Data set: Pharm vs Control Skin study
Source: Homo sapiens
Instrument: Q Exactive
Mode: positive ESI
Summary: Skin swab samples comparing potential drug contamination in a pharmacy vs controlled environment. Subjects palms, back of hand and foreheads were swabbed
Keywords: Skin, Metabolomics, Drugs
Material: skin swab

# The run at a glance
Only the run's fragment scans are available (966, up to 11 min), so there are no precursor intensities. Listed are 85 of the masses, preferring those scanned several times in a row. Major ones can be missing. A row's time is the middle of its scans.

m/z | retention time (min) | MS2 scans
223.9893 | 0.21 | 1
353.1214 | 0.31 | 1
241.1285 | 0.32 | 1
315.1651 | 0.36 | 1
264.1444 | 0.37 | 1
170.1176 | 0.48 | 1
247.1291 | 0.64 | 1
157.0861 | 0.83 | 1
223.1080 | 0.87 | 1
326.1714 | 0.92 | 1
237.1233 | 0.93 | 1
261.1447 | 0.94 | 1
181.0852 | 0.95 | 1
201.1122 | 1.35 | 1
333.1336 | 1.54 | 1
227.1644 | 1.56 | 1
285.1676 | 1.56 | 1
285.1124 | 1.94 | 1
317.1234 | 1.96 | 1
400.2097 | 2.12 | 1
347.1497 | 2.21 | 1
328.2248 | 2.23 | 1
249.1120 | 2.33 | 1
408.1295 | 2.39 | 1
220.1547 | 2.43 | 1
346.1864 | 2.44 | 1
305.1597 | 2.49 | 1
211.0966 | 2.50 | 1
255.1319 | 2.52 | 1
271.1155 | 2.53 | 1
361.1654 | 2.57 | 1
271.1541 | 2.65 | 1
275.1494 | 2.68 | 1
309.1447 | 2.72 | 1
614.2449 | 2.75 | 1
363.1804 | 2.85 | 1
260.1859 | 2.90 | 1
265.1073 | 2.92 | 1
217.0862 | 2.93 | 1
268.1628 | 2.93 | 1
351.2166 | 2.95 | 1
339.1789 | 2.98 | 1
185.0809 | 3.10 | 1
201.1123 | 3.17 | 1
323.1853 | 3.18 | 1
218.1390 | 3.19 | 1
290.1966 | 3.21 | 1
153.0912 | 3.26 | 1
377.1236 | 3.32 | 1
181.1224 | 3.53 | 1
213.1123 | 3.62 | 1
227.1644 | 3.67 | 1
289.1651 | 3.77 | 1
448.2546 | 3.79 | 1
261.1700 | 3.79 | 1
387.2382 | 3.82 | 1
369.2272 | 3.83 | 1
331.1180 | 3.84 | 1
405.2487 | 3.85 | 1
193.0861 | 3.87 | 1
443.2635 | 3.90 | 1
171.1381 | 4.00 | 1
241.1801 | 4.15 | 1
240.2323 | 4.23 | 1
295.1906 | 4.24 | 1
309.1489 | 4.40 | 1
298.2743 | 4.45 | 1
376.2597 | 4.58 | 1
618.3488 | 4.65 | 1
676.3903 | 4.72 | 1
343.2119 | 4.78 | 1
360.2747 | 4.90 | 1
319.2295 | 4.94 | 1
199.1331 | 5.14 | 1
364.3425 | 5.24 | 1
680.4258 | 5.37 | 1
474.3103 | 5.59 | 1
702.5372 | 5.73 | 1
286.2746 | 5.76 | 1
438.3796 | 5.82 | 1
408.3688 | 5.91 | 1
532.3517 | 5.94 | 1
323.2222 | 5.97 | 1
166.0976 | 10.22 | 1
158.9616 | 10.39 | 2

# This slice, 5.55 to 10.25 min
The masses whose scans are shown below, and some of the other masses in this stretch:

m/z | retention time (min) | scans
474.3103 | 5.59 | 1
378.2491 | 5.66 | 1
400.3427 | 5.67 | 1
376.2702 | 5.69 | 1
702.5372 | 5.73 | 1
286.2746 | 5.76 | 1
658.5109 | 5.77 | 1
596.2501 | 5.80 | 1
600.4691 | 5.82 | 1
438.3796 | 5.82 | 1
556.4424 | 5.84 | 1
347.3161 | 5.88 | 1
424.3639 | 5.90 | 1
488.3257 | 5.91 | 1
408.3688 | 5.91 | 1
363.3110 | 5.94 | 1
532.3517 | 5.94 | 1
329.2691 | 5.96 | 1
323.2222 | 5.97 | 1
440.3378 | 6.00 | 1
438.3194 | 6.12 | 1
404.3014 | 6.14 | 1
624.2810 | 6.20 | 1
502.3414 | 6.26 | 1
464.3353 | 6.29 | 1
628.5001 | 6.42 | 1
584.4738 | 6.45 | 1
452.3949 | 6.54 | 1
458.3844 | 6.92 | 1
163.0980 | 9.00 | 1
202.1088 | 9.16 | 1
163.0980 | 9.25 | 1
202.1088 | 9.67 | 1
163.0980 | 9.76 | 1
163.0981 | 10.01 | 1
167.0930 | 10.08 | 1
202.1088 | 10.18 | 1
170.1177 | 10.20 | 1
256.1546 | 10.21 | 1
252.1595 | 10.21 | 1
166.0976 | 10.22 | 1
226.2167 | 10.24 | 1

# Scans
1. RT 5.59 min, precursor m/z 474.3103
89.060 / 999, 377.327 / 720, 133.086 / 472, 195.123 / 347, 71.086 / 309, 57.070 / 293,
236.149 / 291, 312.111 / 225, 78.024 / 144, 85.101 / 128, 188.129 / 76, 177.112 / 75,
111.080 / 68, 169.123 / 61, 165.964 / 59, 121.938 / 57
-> The ion is C21H48NO8S+. Likely class: Organic sulfuric acids and derivatives.
Peak formulas, by exact mass: 377.327: C21H45O5+ loss of H3NO3S | 236.149: C10H22NO5+ | 195.123: C8H19O5+ | 188.129: C9H18NO3+ | 177.112: C8H17O4+ | 169.123: C10H17O2+ | 133.086: C6H13O3+ | 111.080: C7H11O+ | 89.060: C4H9O2+ | 85.101: C6H13+ | 71.086: C5H11+ | 57.070: C4H9+

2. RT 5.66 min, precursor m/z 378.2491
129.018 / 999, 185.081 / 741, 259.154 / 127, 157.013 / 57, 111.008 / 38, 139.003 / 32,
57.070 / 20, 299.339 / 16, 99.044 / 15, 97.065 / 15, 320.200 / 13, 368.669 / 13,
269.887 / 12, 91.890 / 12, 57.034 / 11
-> Neutral formula C18H32O7 ([M+NH4]+); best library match Tributyl citrate, SMILES C(CC)COC(=O)C(O)(CC(=O)OCCCC)CC(=O)OCCCC. Belongs to Organic acids and derivatives > Carboxylic acids and derivatives.
Peak formulas, by exact mass: 259.154: C13H23O5+ loss of C5H13NO2 | 185.081: C9H13O4+ | 157.013: C6H5O5+ | 129.018: C5H5O4+ | 111.008: C5H3O3+ | 57.070: C4H9+ (*CCCC)

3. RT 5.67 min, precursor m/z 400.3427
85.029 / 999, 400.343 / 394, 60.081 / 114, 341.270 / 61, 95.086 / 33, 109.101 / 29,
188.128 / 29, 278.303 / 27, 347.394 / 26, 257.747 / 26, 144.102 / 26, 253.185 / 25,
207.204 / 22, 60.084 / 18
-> The ion is C23H46NO4+.
Peak formulas, by exact mass: 400.343: C23H46NO4+ precursor | 341.270: C20H37O4+ loss of C3H9N | 85.029: C4H5O2+ | 60.081: C3H10N+

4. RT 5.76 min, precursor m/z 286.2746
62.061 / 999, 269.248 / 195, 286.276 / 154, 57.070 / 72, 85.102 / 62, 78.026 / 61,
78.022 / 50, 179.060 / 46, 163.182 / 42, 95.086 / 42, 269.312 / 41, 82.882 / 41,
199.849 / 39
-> Lipid: NAE 15:0 (C17H35NO2, [M+H]+).
Peak formulas, by exact mass: 286.276: C17H36NO2+ precursor | 269.248: C17H33O2+ loss of NH3 | 95.086: C7H11+ | 85.102: C6H13+ | 62.061: C2H8NO+ | 57.070: C4H9+

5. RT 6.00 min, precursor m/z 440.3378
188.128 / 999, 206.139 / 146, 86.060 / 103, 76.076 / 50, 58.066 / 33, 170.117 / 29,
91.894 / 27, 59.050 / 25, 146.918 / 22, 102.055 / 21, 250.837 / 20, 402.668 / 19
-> Tentative composition C25H46NO5+.
Peak formulas, by exact mass: 206.139: C9H20NO4+ | 188.128: C9H18NO3+ | 86.060: C4H8NO+ | 76.076: C3H10NO+

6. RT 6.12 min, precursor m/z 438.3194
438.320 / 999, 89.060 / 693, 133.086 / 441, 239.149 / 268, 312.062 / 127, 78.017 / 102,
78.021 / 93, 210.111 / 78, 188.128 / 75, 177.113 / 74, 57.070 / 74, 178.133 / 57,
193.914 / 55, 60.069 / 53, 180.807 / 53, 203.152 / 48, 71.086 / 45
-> Likely formula C23H45NO5 ([M+Na]+, ion C23H45NNaO5+). Another ion of the same compound would help confirm this.
Peak formulas, by exact mass: 438.320: C23H45NNaO5+ precursor | 210.111: C9H17NNaO3+ | 188.128: C9H18NO3+ | 71.086: C5H11+ | 57.070: C4H9+

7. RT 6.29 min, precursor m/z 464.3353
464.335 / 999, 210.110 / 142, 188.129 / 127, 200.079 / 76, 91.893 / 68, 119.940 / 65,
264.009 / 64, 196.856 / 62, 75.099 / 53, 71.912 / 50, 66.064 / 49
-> Tentative composition C25H47NNaO5+. Another ion of the same compound would help confirm this.

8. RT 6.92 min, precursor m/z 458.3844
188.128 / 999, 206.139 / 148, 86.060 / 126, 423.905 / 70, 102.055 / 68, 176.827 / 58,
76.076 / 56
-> Tentative composition C26H52NO5+.
Peak formulas, by exact mass: 206.139: C9H20NO4+ | 188.128: C9H18NO3+ | 102.055: C4H8NO2+ | 86.060: C4H8NO+ | 76.076: C3H10NO+

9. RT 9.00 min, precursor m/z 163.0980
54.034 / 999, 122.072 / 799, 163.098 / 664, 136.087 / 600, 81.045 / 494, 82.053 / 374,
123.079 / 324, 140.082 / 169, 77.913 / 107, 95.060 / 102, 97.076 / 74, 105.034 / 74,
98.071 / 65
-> The ion is C8H11N4+.
Peak formulas, by exact mass: 163.098: C8H11N4+ precursor | 136.087: C7H10N3+ loss of HCN | 123.079: C6H9N3+• | 122.072: C6H8N3+ loss of C2H3N | 98.071: C4H8N3+ loss of C4H3N | 97.076: C5H9N2+ loss of C3H2N2 | 95.060: C5H7N2+ loss of C3H4N2 | 81.045: C4H5N2+ loss of C4H6N2 | 54.034: C3H4N+ loss of C5H7N3

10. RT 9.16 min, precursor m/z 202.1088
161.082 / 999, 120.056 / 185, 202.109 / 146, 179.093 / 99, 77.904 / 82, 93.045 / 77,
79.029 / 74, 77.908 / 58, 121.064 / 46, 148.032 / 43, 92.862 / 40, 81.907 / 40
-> The ion is C10H12N5+.
Peak formulas, by exact mass: 202.109: C10H12N5+ precursor | 161.082: C8H9N4+ loss of C2H3N | 120.056: C6H6N3+ loss of C4H6N2 | 93.045: C5H5N2+ loss of C5H7N3 | 79.029: C4H3N2+ loss of C6H9N3

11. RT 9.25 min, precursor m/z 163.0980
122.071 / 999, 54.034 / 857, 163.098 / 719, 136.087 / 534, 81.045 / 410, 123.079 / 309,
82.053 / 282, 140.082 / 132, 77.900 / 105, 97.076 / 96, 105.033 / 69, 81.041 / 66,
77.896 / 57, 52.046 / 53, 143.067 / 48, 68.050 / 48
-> The ion is C8H11N4+.
Peak formulas, by exact mass: 163.098: C8H11N4+ precursor | 136.087: C7H10N3+ loss of HCN | 123.079: C6H9N3+• | 122.071: C6H8N3+ loss of C2H3N | 97.076: C5H9N2+ loss of C3H2N2 | 81.045: C4H5N2+ loss of C4H6N2 | 68.050: C4H6N+ loss of C4H5N3 | 54.034: C3H4N+ loss of C5H7N3

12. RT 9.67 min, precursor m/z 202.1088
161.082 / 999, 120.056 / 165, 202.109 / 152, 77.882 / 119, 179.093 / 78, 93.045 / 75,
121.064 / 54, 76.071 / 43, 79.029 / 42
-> The ion is C10H12N5+.
Peak formulas, by exact mass: 202.109: C10H12N5+ precursor | 161.082: C8H9N4+ loss of C2H3N | 120.056: C6H6N3+ loss of C4H6N2 | 93.045: C5H5N2+ loss of C5H7N3 | 79.029: C4H3N2+ loss of C6H9N3

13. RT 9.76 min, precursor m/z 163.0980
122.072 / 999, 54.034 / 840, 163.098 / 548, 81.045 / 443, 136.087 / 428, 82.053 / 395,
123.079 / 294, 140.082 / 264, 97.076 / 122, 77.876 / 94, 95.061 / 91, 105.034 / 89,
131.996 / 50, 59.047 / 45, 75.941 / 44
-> The ion is C8H11N4+.
Peak formulas, by exact mass: 163.098: C8H11N4+ precursor | 136.087: C7H10N3+ loss of HCN | 123.079: C6H9N3+• | 122.072: C6H8N3+ loss of C2H3N | 97.076: C5H9N2+ loss of C3H2N2 | 95.061: C5H7N2+ loss of C3H4N2 | 81.045: C4H5N2+ loss of C4H6N2 | 54.034: C3H4N+ loss of C5H7N3

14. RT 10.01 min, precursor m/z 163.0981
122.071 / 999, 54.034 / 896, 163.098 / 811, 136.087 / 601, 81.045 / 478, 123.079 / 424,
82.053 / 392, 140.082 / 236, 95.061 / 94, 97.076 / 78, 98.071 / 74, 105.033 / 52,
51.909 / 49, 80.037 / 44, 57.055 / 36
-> The ion is C8H11N4+.
Peak formulas, by exact mass: 163.098: C8H11N4+ precursor | 136.087: C7H10N3+ loss of HCN | 123.079: C6H9N3+• | 122.071: C6H8N3+ loss of C2H3N | 98.071: C4H8N3+ loss of C4H3N | 97.076: C5H9N2+ loss of C3H2N2 | 95.061: C5H7N2+ loss of C3H4N2 | 81.045: C4H5N2+ loss of C4H6N2 | 54.034: C3H4N+ loss of C5H7N3

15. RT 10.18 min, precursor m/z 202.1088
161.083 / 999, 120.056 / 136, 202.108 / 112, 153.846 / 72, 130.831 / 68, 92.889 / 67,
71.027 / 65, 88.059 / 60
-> The ion is C10H12N5+.
Peak formulas, by exact mass: 202.108: C10H12N5+ precursor | 161.083: C8H9N4+ loss of C2H3N | 120.056: C6H6N3+ loss of C4H6N2

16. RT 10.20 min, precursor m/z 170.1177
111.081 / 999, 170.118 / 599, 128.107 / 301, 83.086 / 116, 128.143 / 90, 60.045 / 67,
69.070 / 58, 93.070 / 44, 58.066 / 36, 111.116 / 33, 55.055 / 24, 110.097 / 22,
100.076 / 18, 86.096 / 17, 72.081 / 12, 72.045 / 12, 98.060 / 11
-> The ion is C9H16NO2+. May be an in-source fragment.
Peak formulas, by exact mass: 170.118: C9H16NO2+ precursor | 128.107: C7H14NO+ loss of C2H2O | 111.081: C7H11O+ loss of C2H5NO | 93.070: C7H9+ loss of C2H7NO2 | 83.086: C6H11+ loss of C3H5NO2 | 69.070: C5H9+ loss of C4H7NO2 | 60.045: C2H6NO+ loss of C7H10O

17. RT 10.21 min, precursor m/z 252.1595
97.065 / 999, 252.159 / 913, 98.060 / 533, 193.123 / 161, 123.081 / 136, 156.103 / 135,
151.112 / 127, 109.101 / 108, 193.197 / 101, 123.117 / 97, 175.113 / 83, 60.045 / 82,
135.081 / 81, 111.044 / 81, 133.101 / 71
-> The ion is C14H22NO3+.
Peak formulas, by exact mass: 252.159: C14H22NO3+ precursor | 193.123: C12H17O2+ loss of C2H5NO | 156.103: C8H14NO2+ loss of C6H8O | 151.112: C10H15O+ loss of C4H7NO2 | 135.081: C9H11O+ loss of C5H11NO2 | 133.101: C10H13+ loss of C4H9NO3 | 123.117: C9H15+ loss of C5H7NO3 | 123.081: C8H11O+ loss of C6H11NO2 | 111.044: C6H7O2+ loss of C8H15NO | 109.101: C8H13+ loss of C6H9NO3 | 98.060: C5H8NO+ loss of C9H14O2 | 97.065: C6H9O+ loss of C8H13NO2 | 60.045: C2H6NO+ loss of C12H16O2
Structure candidates for C14H21NO3 [M+H]+, most likely first: CCC=C(C)C(=O)CCCC1CC(=O)NC(=O)C1 (in silico) (0.10) | something else (0.90)

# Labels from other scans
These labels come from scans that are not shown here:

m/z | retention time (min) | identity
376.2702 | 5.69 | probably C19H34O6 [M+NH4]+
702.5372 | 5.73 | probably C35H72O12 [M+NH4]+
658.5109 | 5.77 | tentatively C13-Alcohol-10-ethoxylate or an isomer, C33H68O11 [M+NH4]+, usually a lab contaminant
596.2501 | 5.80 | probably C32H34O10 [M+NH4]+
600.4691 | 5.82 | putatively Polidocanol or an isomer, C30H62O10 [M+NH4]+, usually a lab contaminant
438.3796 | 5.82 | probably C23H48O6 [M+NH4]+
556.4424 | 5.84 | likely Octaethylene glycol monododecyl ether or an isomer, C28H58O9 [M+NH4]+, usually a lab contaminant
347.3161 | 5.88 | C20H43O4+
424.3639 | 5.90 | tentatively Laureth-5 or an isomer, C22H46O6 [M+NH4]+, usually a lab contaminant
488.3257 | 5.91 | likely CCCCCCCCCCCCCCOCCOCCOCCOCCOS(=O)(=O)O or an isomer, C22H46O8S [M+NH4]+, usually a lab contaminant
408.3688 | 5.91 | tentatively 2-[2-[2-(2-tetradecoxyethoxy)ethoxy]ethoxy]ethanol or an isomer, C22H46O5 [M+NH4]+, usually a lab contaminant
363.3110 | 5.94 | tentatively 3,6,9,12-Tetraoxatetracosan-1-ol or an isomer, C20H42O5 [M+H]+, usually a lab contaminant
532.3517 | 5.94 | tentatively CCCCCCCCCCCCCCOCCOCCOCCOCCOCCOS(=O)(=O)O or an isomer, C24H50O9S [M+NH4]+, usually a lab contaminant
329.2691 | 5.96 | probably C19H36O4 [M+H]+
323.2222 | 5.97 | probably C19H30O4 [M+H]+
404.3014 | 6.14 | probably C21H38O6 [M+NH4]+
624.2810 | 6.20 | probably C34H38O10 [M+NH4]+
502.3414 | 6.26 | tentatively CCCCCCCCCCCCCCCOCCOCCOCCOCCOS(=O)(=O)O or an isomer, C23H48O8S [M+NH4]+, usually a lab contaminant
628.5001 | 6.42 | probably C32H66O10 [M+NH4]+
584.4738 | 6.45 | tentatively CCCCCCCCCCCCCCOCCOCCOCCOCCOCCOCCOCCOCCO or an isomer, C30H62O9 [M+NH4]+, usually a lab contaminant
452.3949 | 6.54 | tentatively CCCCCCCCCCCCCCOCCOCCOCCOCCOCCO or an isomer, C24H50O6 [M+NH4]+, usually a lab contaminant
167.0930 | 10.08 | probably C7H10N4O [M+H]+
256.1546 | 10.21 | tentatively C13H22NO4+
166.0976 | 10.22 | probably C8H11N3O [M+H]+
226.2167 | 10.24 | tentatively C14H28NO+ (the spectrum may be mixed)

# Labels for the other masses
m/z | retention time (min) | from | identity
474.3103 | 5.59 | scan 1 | C21H48NO8S+
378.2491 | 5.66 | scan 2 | putatively Tributyl citrate, C18H32O7 [M+NH4]+, usually a lab contaminant
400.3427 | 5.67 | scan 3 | C23H46NO4+
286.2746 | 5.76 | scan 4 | NAE 15:0, C17H35NO2 [M+H]+
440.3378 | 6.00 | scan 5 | tentatively C25H46NO5+
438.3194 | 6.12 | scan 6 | probably C23H45NO5 [M+Na]+
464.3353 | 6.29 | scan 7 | tentatively C25H47NNaO5+
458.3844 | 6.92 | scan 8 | tentatively C26H52NO5+
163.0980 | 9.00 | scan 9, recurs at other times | C8H11N4+ (perhaps background, or a peak's tail)
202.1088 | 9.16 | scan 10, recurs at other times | C10H12N5+ (perhaps background, or a peak's tail)
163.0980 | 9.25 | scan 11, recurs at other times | C8H11N4+ (perhaps background, or a peak's tail)
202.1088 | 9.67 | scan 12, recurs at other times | C10H12N5+ (perhaps background, or a peak's tail)
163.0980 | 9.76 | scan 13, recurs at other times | C8H11N4+ (perhaps background, or a peak's tail)
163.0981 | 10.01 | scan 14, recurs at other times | C8H11N4+ (perhaps background, or a peak's tail)
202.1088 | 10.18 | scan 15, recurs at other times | C10H12N5+ (perhaps background, or a peak's tail)
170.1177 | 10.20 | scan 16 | C9H16NO2+
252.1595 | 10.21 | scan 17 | C14H22NO3+